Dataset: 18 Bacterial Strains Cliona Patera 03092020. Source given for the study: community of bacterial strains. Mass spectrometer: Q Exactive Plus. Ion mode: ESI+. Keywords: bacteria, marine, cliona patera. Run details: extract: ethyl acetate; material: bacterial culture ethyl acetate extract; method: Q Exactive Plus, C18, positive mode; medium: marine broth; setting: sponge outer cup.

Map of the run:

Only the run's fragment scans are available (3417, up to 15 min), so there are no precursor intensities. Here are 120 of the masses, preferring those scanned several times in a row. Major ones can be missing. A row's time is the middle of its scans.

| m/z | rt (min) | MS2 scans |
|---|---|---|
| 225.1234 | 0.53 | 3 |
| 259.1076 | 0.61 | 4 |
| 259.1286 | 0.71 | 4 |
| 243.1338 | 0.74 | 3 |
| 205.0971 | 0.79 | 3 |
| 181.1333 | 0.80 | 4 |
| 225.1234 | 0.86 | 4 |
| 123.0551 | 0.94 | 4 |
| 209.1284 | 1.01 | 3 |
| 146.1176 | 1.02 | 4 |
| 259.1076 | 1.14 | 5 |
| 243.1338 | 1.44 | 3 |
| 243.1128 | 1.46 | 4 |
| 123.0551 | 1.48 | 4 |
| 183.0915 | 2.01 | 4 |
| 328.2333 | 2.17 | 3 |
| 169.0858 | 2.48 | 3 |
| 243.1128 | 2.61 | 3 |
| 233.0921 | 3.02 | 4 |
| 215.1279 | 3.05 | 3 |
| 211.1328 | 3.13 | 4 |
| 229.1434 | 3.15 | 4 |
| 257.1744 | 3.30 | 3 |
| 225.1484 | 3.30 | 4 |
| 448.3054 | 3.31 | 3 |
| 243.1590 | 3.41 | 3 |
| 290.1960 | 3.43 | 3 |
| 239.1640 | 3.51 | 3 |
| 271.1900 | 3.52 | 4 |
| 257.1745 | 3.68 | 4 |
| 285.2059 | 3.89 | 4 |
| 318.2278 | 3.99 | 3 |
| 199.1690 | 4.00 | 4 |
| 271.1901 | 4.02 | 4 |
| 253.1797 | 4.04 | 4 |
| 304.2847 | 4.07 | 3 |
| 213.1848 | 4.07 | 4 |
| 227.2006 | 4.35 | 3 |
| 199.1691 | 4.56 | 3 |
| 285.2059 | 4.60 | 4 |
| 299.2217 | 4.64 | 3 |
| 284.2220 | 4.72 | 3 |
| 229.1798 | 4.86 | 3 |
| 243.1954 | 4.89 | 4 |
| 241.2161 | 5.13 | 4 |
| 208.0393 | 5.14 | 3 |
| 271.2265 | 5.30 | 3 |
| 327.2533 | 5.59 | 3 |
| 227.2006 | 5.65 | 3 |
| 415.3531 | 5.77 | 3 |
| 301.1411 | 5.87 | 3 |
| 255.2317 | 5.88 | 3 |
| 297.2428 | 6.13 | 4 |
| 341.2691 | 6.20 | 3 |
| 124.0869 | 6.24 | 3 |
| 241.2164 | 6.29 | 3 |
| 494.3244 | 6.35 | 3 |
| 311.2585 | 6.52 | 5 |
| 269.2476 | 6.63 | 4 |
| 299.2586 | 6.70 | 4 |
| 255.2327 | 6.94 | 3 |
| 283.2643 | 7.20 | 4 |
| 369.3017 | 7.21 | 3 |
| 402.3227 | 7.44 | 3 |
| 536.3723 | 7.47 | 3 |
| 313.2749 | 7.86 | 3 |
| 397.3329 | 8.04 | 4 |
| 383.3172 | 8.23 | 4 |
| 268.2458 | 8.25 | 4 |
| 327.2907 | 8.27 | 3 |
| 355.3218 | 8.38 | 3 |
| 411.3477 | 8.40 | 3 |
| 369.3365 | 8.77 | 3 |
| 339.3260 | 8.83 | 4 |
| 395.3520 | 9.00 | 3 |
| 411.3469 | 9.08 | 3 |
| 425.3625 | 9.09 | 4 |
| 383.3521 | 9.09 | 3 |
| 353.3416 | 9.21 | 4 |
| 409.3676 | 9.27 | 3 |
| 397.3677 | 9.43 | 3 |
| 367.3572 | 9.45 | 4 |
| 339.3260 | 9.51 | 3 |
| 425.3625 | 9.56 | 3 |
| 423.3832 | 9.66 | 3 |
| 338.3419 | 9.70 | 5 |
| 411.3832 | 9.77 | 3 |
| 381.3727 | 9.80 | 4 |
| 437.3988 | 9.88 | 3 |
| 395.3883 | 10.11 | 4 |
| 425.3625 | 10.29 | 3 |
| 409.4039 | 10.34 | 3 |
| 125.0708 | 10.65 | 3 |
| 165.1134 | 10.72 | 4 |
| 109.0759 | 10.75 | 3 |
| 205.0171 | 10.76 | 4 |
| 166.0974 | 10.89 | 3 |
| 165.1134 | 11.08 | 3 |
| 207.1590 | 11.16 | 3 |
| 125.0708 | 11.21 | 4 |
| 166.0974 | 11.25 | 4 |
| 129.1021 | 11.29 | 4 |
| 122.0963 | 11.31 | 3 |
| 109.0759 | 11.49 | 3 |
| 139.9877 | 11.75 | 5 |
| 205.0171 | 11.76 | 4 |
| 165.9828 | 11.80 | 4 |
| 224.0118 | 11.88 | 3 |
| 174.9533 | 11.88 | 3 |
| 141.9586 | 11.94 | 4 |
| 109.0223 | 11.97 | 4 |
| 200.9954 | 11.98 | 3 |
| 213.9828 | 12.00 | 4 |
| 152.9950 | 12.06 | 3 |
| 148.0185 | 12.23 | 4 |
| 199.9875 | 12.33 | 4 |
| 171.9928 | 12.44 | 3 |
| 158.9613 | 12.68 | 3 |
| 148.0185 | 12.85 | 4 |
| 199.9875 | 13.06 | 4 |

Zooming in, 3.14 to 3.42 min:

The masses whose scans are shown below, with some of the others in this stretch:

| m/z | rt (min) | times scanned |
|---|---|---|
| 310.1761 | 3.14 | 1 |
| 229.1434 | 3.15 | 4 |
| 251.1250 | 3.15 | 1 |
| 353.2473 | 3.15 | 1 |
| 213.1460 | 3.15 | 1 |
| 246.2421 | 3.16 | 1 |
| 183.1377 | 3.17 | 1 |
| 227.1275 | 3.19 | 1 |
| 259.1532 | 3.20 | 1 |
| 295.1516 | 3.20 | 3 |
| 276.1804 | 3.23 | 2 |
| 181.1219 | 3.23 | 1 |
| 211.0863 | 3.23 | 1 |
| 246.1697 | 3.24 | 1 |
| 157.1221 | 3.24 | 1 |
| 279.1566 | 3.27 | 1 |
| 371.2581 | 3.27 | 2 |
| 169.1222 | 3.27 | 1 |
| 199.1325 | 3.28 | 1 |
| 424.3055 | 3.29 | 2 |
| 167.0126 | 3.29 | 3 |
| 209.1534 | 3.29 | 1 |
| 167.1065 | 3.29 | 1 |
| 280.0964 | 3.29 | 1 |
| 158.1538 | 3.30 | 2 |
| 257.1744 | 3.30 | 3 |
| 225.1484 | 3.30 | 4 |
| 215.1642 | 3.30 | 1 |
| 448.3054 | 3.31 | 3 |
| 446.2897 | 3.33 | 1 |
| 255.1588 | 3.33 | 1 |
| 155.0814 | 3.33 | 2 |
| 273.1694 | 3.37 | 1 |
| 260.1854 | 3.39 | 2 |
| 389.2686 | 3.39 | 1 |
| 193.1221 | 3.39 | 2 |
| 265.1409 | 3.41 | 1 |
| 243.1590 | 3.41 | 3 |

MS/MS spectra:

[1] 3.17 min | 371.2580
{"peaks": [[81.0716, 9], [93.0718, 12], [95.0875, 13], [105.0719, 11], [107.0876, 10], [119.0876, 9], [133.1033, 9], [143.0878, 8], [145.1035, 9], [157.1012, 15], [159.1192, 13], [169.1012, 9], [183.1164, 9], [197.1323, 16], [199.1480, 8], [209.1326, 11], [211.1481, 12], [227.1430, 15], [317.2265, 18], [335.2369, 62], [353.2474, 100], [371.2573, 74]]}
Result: Composition C24H35O3+; not identified further. Class: Steroids and steroid derivatives.
Annotated peaks: 157.1012 = C12H13+ | 169.1012 = C13H13+ | 183.1164 = C14H15+ loss of C10H20O3 | 197.1323 = C15H17+ loss of C9H18O3 | 199.1480 = C15H19+ loss of C9H16O3 | 209.1326 = C16H17+ loss of C8H18O3 | 211.1481 = C16H19+ loss of C8H16O3 | 227.1430 = C16H19O+ loss of C8H16O2 | 317.2265 = C24H29+ loss of 3 H2O | 335.2369 = C24H31O+ loss of 2 H2O | 353.2474 = C24H33O2+ loss of H2O | 371.2573 = C24H35O3+ (precursor)

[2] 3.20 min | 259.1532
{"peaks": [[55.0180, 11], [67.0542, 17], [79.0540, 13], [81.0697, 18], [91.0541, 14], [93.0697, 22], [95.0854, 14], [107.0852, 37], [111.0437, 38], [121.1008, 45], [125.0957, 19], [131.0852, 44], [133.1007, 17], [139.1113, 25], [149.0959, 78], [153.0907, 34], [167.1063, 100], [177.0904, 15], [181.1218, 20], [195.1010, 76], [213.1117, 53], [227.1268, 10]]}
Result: Likely formula C13H22O5 ([M+H]+, ion C13H23O5+).
Annotated peaks: 55.0180 = C3H3O+ | 67.0542 = C5H7+ loss of C8H16O5 | 79.0540 = C6H7+ loss of C7H16O5 | 81.0697 = C6H9+ loss of C7H14O5 | 91.0541 = C7H7+ | 93.0697 = C7H9+ loss of C6H14O5 | 95.0854 = C7H11+ loss of C6H12O5 | 107.0852 = C8H11+ loss of C5H12O5 | 111.0437 = C6H7O2+ loss of C7H16O3 | 121.1008 = C9H13+ loss of C4H10O5 | 125.0957 = C8H13O+ loss of C5H10O4 | 131.0852 = C10H11+ | 133.1007 = C10H13+ | 139.1113 = C9H15O+ loss of C4H8O4 | 149.0959 = C10H13O+ | 153.0907 = C9H13O2+ loss of C4H10O3 | 167.1063 = C10H15O2+ loss of C3H8O3 | 177.0904 = C11H13O2+ | 181.1218 = C11H17O2+ loss of C2H6O3 | 195.1010 = C11H15O3+ | 213.1117 = C11H17O4+ loss of C2H6O | 227.1268 = C12H19O4+ loss of CH4O
Chance of each structure for C13H22O5 [M+H]+: dimethyl 4-oxoundecanedioate, COC(=O)CCCCCCC(=O)CCC(=O)OC (0.14) | none of these (0.86)

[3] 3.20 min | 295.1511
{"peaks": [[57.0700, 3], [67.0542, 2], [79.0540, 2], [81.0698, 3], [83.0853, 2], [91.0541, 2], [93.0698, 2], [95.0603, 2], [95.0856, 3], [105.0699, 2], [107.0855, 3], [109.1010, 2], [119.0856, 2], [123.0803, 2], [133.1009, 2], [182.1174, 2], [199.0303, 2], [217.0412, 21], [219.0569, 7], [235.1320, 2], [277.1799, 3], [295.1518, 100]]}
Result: Likely formula C14H24O5 ([M+Na]+, ion C14H24NaO5+).

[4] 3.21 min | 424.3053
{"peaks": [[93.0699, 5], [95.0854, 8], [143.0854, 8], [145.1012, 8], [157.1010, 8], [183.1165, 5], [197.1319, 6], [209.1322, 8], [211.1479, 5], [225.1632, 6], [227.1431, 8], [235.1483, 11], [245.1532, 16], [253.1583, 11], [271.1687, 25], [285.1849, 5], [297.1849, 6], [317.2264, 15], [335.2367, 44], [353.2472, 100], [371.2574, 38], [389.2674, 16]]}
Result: [M+NH4]+ of C24H38O5; best candidate, uncertain: 7-Ketodeoxycholic acid, CC(CCC(=O)O)C1CCC2C3C(=O)CC4CC(O)CCC4(C)C3CC(O)C12C. Class: Steroids and steroid derivatives.
Annotated peaks: 93.0699 = C7H9+ | 95.0854 = C7H11+ | 143.0854 = C11H11+ | 145.1012 = C11H13+ | 157.1010 = C12H13+ | 183.1165 = C14H15+ | 197.1319 = C15H17+ | 209.1322 = C16H17+ | 211.1479 = C16H19+ | 225.1632 = C17H21+ | 227.1431 = C16H19O+ | 335.2367 = C24H31O+ | 353.2472 = C24H33O2+ | 371.2574 = C24H35O3+ loss of 2 H2O + NH3 | 389.2674 = C24H37O4+ loss of H2O + NH3
Chance of each structure for C24H38O5 [M+NH4]+: 7-Ketodeoxycholic acid, CC(CCC(=O)O)C1CCC2C3C(=O)CC4CC(O)CCC4(C)C3CC(O)C12C (0.66) | none of these (0.34)

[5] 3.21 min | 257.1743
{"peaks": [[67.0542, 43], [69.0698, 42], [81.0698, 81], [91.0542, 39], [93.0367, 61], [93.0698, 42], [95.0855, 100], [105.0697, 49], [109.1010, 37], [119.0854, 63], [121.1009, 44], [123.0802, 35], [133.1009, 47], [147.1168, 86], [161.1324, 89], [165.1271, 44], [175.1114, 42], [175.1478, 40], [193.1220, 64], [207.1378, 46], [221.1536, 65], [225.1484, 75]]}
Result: Composition C14H25O4+; not identified further.
Annotated peaks: 67.0542 = C5H7+ loss of C9H18O4 | 69.0698 = C5H9+ loss of C9H16O4 | 81.0698 = C6H9+ loss of C8H16O4 | 91.0542 = C7H7+ | 93.0698 = C7H9+ loss of C7H16O4 | 95.0855 = C7H11+ loss of C7H14O4 | 105.0697 = C8H9+ | 109.1010 = C8H13+ loss of C6H12O4 | 119.0854 = C9H11+ | 121.1009 = C9H13+ loss of C5H12O4 | 123.0802 = C8H11O+ loss of C6H14O3 | 133.1009 = C10H13+ | 147.1168 = C11H15+ | 161.1324 = C12H17+ | 165.1271 = C11H17O+ loss of C3H8O3 | 175.1114 = C12H15O+ | 175.1478 = C13H19+ | 193.1220 = C12H17O2+ | 207.1378 = C13H19O2+ | 221.1536 = C14H21O2+ loss of 2 H2O | 225.1484 = C13H21O3+ loss of CH4O

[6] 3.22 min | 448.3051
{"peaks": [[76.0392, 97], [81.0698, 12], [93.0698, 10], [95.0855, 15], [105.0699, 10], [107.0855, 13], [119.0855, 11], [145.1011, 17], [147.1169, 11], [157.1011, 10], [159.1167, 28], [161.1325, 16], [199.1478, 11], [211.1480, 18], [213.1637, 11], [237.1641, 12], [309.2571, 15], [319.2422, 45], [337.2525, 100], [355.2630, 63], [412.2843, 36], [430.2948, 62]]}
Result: Likely formula C26H41NO5 ([M+H]+, ion C26H42NO5+). Class: Steroids and steroid derivatives. A better scan would help confirm this.
Annotated peaks: 76.0392 = C2H6NO2+ | 81.0698 = C6H9+ | 93.0698 = C7H9+ | 95.0855 = C7H11+ | 105.0699 = C8H9+ | 107.0855 = C8H11+ | 119.0855 = C9H11+ | 145.1011 = C11H13+ | 147.1169 = C11H15+ | 157.1011 = C12H13+ | 159.1167 = C12H15+ | 161.1325 = C12H17+ | 199.1478 = C15H19+ | 211.1480 = C16H19+ | 213.1637 = C16H21+ | 237.1641 = C18H21+ | 309.2571 = C23H33+ loss of C3H9NO5 | 319.2422 = C24H31+ | 337.2525 = C24H33O+ | 355.2630 = C24H35O2+ loss of C2H7NO3 | 412.2843 = C26H38NO3+ loss of 2 H2O | 430.2948 = C26H40NO4+ loss of H2O
Chance of each structure for C26H41NO5 [M+H]+: CC(CCC(=O)NCC(=O)O)C1CCC2C3CCC4CC(O)CCC4(C)C3CC(=O)C12C (in silico) (0.11) | none of these (0.89)

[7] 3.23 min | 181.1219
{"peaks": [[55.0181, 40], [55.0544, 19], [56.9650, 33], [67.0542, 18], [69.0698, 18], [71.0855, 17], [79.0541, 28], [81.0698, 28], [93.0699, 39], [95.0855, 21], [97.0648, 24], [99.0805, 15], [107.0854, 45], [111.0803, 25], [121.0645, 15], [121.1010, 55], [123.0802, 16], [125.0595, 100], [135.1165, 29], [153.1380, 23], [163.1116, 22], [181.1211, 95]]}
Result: Composition C11H17O2+; not identified further.
Annotated peaks: 55.0181 = C3H3O+ loss of C8H14O | 55.0544 = C4H7+ loss of C7H10O2 | 67.0542 = C5H7+ loss of C6H10O2 | 69.0698 = C5H9+ loss of C6H8O2 | 71.0855 = C5H11+ loss of C6H6O2 | 79.0541 = C6H7+ loss of C5H10O2 | 81.0698 = C6H9+ loss of C5H8O2 | 93.0699 = C7H9+ loss of C4H8O2 | 95.0855 = C7H11+ loss of C4H6O2 | 97.0648 = C6H9O+ loss of C5H8O | 99.0805 = C6H11O+ loss of C5H6O | 107.0854 = C8H11+ loss of C3H6O2 | 111.0803 = C7H11O+ loss of C4H6O | 121.0645 = C8H9O+ loss of C3H8O | 121.1010 = C9H13+ loss of C2H4O2 | 123.0802 = C8H11O+ loss of C3H6O | 125.0595 = C7H9O2+ loss of C4H8 | 135.1165 = C10H15+ loss of CH2O2 | 163.1116 = C11H15O+ loss of H2O | 181.1211 = C11H17O2+ (precursor)

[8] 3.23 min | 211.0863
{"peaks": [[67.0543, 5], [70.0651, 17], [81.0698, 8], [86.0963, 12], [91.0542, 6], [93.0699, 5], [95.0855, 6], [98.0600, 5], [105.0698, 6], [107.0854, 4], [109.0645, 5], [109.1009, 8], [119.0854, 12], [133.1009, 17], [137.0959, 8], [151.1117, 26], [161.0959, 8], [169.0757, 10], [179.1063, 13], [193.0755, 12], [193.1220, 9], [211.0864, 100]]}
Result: Composition C13H11N2O+; not identified further.

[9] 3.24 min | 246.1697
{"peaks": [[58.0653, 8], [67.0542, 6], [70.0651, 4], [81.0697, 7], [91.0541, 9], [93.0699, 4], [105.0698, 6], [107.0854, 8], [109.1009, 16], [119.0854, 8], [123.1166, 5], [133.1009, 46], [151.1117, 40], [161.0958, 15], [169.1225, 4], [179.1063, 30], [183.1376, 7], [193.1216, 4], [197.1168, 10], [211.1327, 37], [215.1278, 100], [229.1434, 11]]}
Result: Composition C12H24NO4+; not identified further.
Annotated peaks: 67.0542 = C5H7+ loss of C7H17NO4 | 81.0697 = C6H9+ loss of C6H15NO4 | 91.0541 = C7H7+ | 105.0698 = C8H9+ | 107.0854 = C8H11+ | 109.1009 = C8H13+ loss of C4H11NO4 | 119.0854 = C9H11+ | 123.1166 = C9H15+ loss of C3H9NO4 | 133.1009 = C10H13+ | 151.1117 = C10H15O+ | 161.0958 = C11H13O+ | 169.1225 = C10H17O2+ loss of C2H7NO2 | 179.1063 = C11H15O2+ | 183.1376 = C11H19O2+ loss of CH5NO2 | 193.1216 = C12H17O2+ loss of 2 H2O + NH3 | 197.1168 = C11H17O3+ | 211.1327 = C12H19O3+ loss of H2O + NH3 | 215.1278 = C11H19O4+ loss of CH5N | 229.1434 = C12H21O4+ loss of NH3

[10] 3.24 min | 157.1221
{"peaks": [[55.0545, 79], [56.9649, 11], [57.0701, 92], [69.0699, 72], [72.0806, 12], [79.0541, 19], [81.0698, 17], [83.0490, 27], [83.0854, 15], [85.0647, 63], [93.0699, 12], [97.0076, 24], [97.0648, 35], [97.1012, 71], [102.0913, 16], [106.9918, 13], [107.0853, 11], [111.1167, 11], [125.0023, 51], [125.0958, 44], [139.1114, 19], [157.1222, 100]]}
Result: Likely formula C9H16O2 ([M+H]+, ion C9H17O2+).
Annotated peaks: 55.0545 = C4H7+ loss of C5H10O2 | 57.0701 = C4H9+ loss of C5H8O2 | 69.0699 = C5H9+ loss of C4H8O2 | 79.0541 = C6H7+ | 81.0698 = C6H9+ loss of C3H8O2 | 83.0490 = C5H7O+ loss of C4H10O | 83.0854 = C6H11+ loss of C3H6O2 | 85.0647 = C5H9O+ loss of C4H8O | 93.0699 = C7H9+ | 97.0648 = C6H9O+ loss of C3H8O | 97.1012 = C7H13+ loss of C2H4O2 | 107.0853 = C8H11+ | 111.1167 = C8H15+ loss of CH2O2 | 125.0958 = C8H13O+ loss of CH4O | 139.1114 = C9H15O+ loss of H2O | 157.1222 = C9H17O2+ (precursor)

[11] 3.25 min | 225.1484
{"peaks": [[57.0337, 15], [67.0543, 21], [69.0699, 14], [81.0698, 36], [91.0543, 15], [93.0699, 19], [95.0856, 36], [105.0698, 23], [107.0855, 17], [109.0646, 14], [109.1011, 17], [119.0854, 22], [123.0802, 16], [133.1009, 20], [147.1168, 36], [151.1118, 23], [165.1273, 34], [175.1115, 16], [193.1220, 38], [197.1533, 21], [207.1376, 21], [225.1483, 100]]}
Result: Composition C13H21O3+; not identified further.
Annotated peaks: 57.0337 = C3H5O+ loss of C10H16O2 | 67.0543 = C5H7+ loss of C8H14O3 | 69.0699 = C5H9+ loss of C8H12O3 | 81.0698 = C6H9+ loss of C7H12O3 | 91.0543 = C7H7+ loss of C6H14O3 | 93.0699 = C7H9+ loss of C6H12O3 | 95.0856 = C7H11+ loss of C6H10O3 | 105.0698 = C8H9+ loss of C5H12O3 | 107.0855 = C8H11+ loss of C5H10O3 | 109.0646 = C7H9O+ loss of C6H12O2 | 109.1011 = C8H13+ loss of C5H8O3 | 119.0854 = C9H11+ loss of C4H10O3 | 123.0802 = C8H11O+ loss of C5H10O2 | 133.1009 = C10H13+ loss of C3H8O3 | 147.1168 = C11H15+ loss of C2H6O3 | 151.1118 = C10H15O+ loss of C3H6O2 | 165.1273 = C11H17O+ loss of C2H4O2 | 175.1115 = C12H15O+ | 193.1220 = C12H17O2+ loss of CH4O | 197.1533 = C12H21O2+ loss of CO | 207.1376 = C13H19O2+ loss of H2O | 225.1483 = C13H21O3+ (precursor)

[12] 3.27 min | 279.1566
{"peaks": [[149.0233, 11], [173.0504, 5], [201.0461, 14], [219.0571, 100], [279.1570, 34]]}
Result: Best ion formula, uncertain: C14H24NaO4+. A better scan would help confirm this.

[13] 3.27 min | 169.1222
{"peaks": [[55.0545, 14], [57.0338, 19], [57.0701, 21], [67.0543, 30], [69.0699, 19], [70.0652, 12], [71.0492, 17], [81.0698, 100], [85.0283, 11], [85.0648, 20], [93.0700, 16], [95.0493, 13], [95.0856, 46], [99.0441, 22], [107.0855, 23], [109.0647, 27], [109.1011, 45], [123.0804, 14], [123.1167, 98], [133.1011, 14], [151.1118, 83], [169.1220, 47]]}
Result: Formula only (level 4): ion C10H17O2+; adduct uncertain.
Annotated peaks: 55.0545 = C4H7+ loss of C6H10O2 | 57.0338 = C3H5O+ loss of C7H12O | 57.0701 = C4H9+ loss of C6H8O2 | 67.0543 = C5H7+ loss of C5H10O2 | 69.0699 = C5H9+ loss of C5H8O2 | 71.0492 = C4H7O+ loss of C6H10O | 81.0698 = C6H9+ loss of C4H8O2 | 85.0283 = C4H5O2+ loss of C6H12 | 85.0648 = C5H9O+ loss of C5H8O | 93.0700 = C7H9+ loss of C3H8O2 | 95.0493 = C6H7O+ loss of C4H10O | 95.0856 = C7H11+ loss of C3H6O2 | 99.0441 = C5H7O2+ loss of C5H10 | 107.0855 = C8H11+ loss of C2H6O2 | 109.0647 = C7H9O+ loss of C3H8O | 109.1011 = C8H13+ loss of C2H4O2 | 123.0804 = C8H11O+ loss of C2H6O | 123.1167 = C9H15+ loss of CH2O2 | 133.1011 = C10H13+ loss of 2 H2O | 151.1118 = C10H15O+ loss of H2O | 169.1220 = C10H17O2+ (precursor)

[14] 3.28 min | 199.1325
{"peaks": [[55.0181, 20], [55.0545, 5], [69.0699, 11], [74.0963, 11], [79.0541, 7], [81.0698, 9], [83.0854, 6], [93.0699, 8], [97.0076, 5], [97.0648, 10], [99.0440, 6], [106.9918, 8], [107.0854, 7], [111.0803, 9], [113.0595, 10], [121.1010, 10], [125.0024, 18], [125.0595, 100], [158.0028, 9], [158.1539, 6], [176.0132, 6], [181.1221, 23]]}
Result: Composition C11H19O3+; not identified further.
Annotated peaks: 55.0181 = C3H3O+ loss of C8H16O2 | 55.0545 = C4H7+ loss of C7H12O3 | 69.0699 = C5H9+ loss of C6H10O3 | 79.0541 = C6H7+ loss of C5H12O3 | 81.0698 = C6H9+ loss of C5H10O3 | 83.0854 = C6H11+ loss of C5H8O3 | 93.0699 = C7H9+ loss of C4H10O3 | 97.0648 = C6H9O+ loss of C5H10O2 | 99.0440 = C5H7O2+ loss of C6H12O | 107.0854 = C8H11+ loss of C3H8O3 | 111.0803 = C7H11O+ loss of C4H8O2 | 113.0595 = C6H9O2+ loss of C5H10O | 121.1010 = C9H13+ loss of C2H6O3 | 125.0595 = C7H9O2+ loss of C4H10O | 181.1221 = C11H17O2+ loss of H2O

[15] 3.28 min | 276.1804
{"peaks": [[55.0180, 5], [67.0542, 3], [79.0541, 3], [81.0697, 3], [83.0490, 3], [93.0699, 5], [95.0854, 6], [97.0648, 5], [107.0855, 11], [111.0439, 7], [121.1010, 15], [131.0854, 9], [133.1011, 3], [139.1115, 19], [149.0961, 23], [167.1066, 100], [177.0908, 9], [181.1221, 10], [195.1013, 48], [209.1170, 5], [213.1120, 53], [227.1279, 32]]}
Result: Appears at about the same time as scan 2, and together they fit one molecule, C13H22O5, as [M+H]+ there and [M+NH4]+ here. So this ion is probably C13H26NO5+.
Annotated peaks: 55.0180 = C3H3O+ | 93.0699 = C7H9+ | 95.0854 = C7H11+ loss of C6H15NO5 | 97.0648 = C6H9O+ loss of C7H17NO4 | 107.0855 = C8H11+ | 111.0439 = C6H7O2+ | 121.1010 = C9H13+ | 131.0854 = C10H11+ | 139.1115 = C9H15O+ loss of C4H11NO4 | 149.0961 = C10H13O+ | 167.1066 = C10H15O2+ | 177.0908 = C11H13O2+ | 181.1221 = C11H17O2+ | 195.1013 = C11H15O3+ | 209.1170 = C12H17O3+ | 213.1120 = C11H17O4+ | 227.1279 = C12H19O4+
Chance of each structure for C13H22O5 [M+NH4]+: dimethyl 4-oxoundecanedioate, COC(=O)CCCCCCC(=O)CCC(=O)OC (0.43) | dimethyl 6-oxoundecanedioate, COC(=O)CCCCC(=O)CCCCC(=O)OC (0.09) | dimethyl 5-oxoundecanedioate, COC(=O)CCCCCC(=O)CCCC(=O)OC (0.06) | dimethyl 2-(4-oxobutyl)heptanedioate, COC(=O)CCCCC(CCCC=O)C(=O)OC (0.06) | none of these (0.36)

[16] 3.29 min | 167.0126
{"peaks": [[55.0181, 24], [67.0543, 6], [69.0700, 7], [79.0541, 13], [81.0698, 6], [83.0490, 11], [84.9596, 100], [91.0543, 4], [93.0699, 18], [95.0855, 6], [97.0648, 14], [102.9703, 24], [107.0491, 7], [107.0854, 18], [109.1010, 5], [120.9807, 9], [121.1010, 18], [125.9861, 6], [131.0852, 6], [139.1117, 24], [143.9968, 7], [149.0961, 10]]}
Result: Reads as calcium adduct ion (CaC5H7N2O2+). A better scan would help confirm this.

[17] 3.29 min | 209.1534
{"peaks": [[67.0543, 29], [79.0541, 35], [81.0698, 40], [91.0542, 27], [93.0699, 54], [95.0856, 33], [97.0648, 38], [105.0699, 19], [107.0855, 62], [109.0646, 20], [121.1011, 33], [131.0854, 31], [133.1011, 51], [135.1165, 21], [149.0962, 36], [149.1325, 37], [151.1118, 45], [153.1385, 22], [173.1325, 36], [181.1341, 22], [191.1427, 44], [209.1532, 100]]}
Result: Composition C13H21O2+; not identified further.
Annotated peaks: 67.0543 = C5H7+ loss of C8H14O2 | 79.0541 = C6H7+ loss of C7H14O2 | 81.0698 = C6H9+ loss of C7H12O2 | 91.0542 = C7H7+ loss of C6H14O2 | 93.0699 = C7H9+ loss of C6H12O2 | 95.0856 = C7H11+ loss of C6H10O2 | 97.0648 = C6H9O+ loss of C7H12O | 105.0699 = C8H9+ loss of C5H12O2 | 107.0855 = C8H11+ loss of C5H10O2 | 109.0646 = C7H9O+ loss of C6H12O | 121.1011 = C9H13+ loss of C4H8O2 | 131.0854 = C10H11+ | 133.1011 = C10H13+ loss of C3H8O2 | 135.1165 = C10H15+ loss of C3H6O2 | 149.0962 = C10H13O+ loss of C3H8O | 149.1325 = C11H17+ loss of C2H4O2 | 151.1118 = C10H15O+ loss of C3H6O | 173.1325 = C13H17+ loss of 2 H2O | 191.1427 = C13H19O+ loss of H2O | 209.1532 = C13H21O2+ (precursor)

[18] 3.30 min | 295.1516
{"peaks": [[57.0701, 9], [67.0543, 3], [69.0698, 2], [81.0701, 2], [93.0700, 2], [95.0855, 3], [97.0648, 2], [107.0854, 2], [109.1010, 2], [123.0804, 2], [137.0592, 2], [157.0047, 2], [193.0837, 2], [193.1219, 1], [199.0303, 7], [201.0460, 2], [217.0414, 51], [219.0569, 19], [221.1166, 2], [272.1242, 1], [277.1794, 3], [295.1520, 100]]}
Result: Best ion formula, uncertain: C14H24NaO5+.

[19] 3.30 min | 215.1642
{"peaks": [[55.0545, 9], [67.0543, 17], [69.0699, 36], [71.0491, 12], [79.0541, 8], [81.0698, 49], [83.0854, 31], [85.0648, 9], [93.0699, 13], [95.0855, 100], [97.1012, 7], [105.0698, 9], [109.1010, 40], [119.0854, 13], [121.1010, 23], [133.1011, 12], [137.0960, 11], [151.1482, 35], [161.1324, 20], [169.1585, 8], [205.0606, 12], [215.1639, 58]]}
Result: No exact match. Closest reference: Dodecanedioic acid, O=C(O)CCCCCCCCCCC(=O)O ([M+H-H2O]+ 213.1485), shifted by +2.0157 (+H2). 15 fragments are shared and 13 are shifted. Ion formula C12H23O3+. Reads as two more hydrogens (a reduced form). Treat the relationship as a lead only.
Annotated peaks: 55.0545 = C4H7+ loss of C8H16O3 | 67.0543 = C5H7+ loss of C7H16O3 | 69.0699 = C5H9+ loss of C7H14O3 | 71.0491 = C4H7O+ loss of C8H16O2 | 79.0541 = C6H7+ | 81.0698 = C6H9+ loss of C6H14O3 | 83.0854 = C6H11+ loss of C6H12O3 | 85.0648 = C5H9O+ loss of C7H14O2 | 93.0699 = C7H9+ | 95.0855 = C7H11+ loss of C5H12O3 | 97.1012 = C7H13+ loss of C5H10O3 | 105.0698 = C8H9+ | 109.1010 = C8H13+ loss of C4H10O3 | 119.0854 = C9H11+ | 121.1010 = C9H13+ | 133.1011 = C10H13+ | 151.1482 = C11H19+ loss of CH2O2 + H2O | 161.1324 = C12H17+ loss of 3 H2O | 169.1585 = C11H21O+ loss of CH2O2 | 215.1639 = C12H23O3+ (precursor)

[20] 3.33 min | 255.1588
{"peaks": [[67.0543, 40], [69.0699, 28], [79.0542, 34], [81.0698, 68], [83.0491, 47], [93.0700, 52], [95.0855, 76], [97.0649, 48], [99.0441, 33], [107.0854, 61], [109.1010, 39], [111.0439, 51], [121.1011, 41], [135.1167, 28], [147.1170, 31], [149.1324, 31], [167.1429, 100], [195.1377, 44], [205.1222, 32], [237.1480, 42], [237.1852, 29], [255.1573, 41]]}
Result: Composition C14H23O4+; not identified further.
Annotated peaks: 67.0543 = C5H7+ loss of C9H16O4 | 69.0699 = C5H9+ loss of C9H14O4 | 79.0542 = C6H7+ loss of C8H16O4 | 81.0698 = C6H9+ loss of C8H14O4 | 83.0491 = C5H7O+ loss of C9H16O3 | 93.0700 = C7H9+ loss of C7H14O4 | 95.0855 = C7H11+ loss of C7H12O4 | 97.0649 = C6H9O+ loss of C8H14O3 | 99.0441 = C5H7O2+ loss of C9H16O2 | 107.0854 = C8H11+ loss of C6H12O4 | 109.1010 = C8H13+ loss of C6H10O4 | 111.0439 = C6H7O2+ loss of C8H16O2 | 121.1011 = C9H13+ loss of C5H10O4 | 135.1167 = C10H15+ loss of C4H8O4 | 147.1170 = C11H15+ loss of C3H8O4 | 149.1324 = C11H17+ loss of C3H6O4 | 167.1429 = C11H19O+ loss of C3H4O3 | 195.1377 = C12H19O2+ loss of C2H4O2 | 205.1222 = C13H17O2+ | 237.1480 = C14H21O3+ loss of H2O | 255.1573 = C14H23O4+ (precursor)

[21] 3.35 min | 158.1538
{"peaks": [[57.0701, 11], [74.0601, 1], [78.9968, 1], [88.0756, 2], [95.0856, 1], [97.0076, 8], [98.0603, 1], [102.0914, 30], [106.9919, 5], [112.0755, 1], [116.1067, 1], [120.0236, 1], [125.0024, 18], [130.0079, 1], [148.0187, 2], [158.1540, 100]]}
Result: Likely formula C9H19NO ([M+H]+, ion C9H20NO+).
Annotated peaks: 57.0701 = C4H9+ loss of C5H11NO | 88.0756 = C4H10NO+ loss of C5H10 | 102.0914 = C5H12NO+ loss of C4H8 | 158.1540 = C9H20NO+ (precursor)

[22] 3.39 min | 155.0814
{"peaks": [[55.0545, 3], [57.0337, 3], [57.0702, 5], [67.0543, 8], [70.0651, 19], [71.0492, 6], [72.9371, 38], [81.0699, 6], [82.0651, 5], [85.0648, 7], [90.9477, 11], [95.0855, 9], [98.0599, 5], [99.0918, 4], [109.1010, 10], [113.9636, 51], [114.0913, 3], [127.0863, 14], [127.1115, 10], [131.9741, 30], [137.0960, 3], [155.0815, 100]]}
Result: Composition C7H11N2O2+; not identified further. Some main peaks are unassigned, so the spectrum may be mixed.

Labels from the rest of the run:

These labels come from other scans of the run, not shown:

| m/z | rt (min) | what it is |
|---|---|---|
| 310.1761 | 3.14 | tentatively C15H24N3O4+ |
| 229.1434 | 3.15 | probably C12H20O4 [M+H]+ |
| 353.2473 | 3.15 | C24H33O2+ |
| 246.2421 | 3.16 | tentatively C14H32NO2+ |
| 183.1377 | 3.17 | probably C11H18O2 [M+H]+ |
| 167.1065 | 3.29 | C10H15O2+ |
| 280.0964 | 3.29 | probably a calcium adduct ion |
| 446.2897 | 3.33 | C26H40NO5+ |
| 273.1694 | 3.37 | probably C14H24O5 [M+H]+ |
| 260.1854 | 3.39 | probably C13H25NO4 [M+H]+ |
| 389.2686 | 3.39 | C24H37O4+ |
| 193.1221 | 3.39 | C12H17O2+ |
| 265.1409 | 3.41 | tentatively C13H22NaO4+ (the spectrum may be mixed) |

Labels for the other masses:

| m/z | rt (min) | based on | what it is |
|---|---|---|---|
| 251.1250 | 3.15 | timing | probably [M+Na]+ of the molecule that gives 229.1434 (C12H20O4) |
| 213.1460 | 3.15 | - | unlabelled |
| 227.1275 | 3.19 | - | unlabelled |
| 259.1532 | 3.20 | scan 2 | probably C13H22O5 [M+H]+ |
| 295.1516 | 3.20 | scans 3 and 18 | probably C14H24O5 [M+Na]+ |
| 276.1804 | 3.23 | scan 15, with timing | probably [M+NH4]+ of the molecule that gives 259.1532 (C13H22O5) |
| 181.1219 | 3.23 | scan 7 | C11H17O2+ |
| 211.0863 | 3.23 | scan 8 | probably C13H11N2O+ |
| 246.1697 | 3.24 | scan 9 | C12H24NO4+ |
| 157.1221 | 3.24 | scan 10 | probably C9H16O2 [M+H]+ |
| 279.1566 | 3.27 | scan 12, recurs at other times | tentatively C14H24NaO4+ (perhaps background, or a peak's tail) |
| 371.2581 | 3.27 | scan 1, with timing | probably [M+H-2H2O]+ of the molecule that gives 424.3055 (tentatively 7-Ketodeoxycholic acid) |
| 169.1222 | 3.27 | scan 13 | C10H17O2+ |
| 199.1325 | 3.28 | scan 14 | C11H19O3+ |
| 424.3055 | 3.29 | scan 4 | tentatively 7-Ketodeoxycholic acid, C24H38O5 [M+NH4]+ |
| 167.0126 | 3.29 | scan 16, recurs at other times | probably a calcium adduct ion (perhaps background, or a peak's tail) |
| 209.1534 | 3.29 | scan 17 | C13H21O2+ |
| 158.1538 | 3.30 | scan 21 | probably C9H19NO [M+H]+ |
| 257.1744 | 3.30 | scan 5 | C14H25O4+ |
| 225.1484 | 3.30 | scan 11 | C13H21O3+ |
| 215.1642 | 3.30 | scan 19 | C12H23O3+ |
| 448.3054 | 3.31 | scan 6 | probably C26H41NO5 [M+H]+ |
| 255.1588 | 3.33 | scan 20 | C14H23O4+ |
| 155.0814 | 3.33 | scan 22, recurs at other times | probably C7H11N2O2+ (the spectrum may be mixed) (perhaps background, or a peak's tail) |
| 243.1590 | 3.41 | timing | probably [M+H-NH3]+ of the molecule that gives 260.1854 (C13H25NO4) |

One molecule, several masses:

- At 3.15 min, 2 masses probably come from one molecule, C12H20O4: 229.1434 [M+H]+ and 251.1250 [M+Na]+.
- At 3.20 min, 2 masses probably come from one molecule, C13H22O5: 259.1532 [M+H]+ and 276.1804 [M+NH4]+.
- At 3.29 min, 2 masses probably come from one molecule, tentatively 7-Ketodeoxycholic acid (C24H38O5): 424.3055 [M+NH4]+ and 371.2581 [M+H-2H2O]+.
- At 3.39 min, 2 masses probably come from one molecule, C13H25NO4: 260.1854 [M+H]+ and 243.1590 [M+H-NH3]+.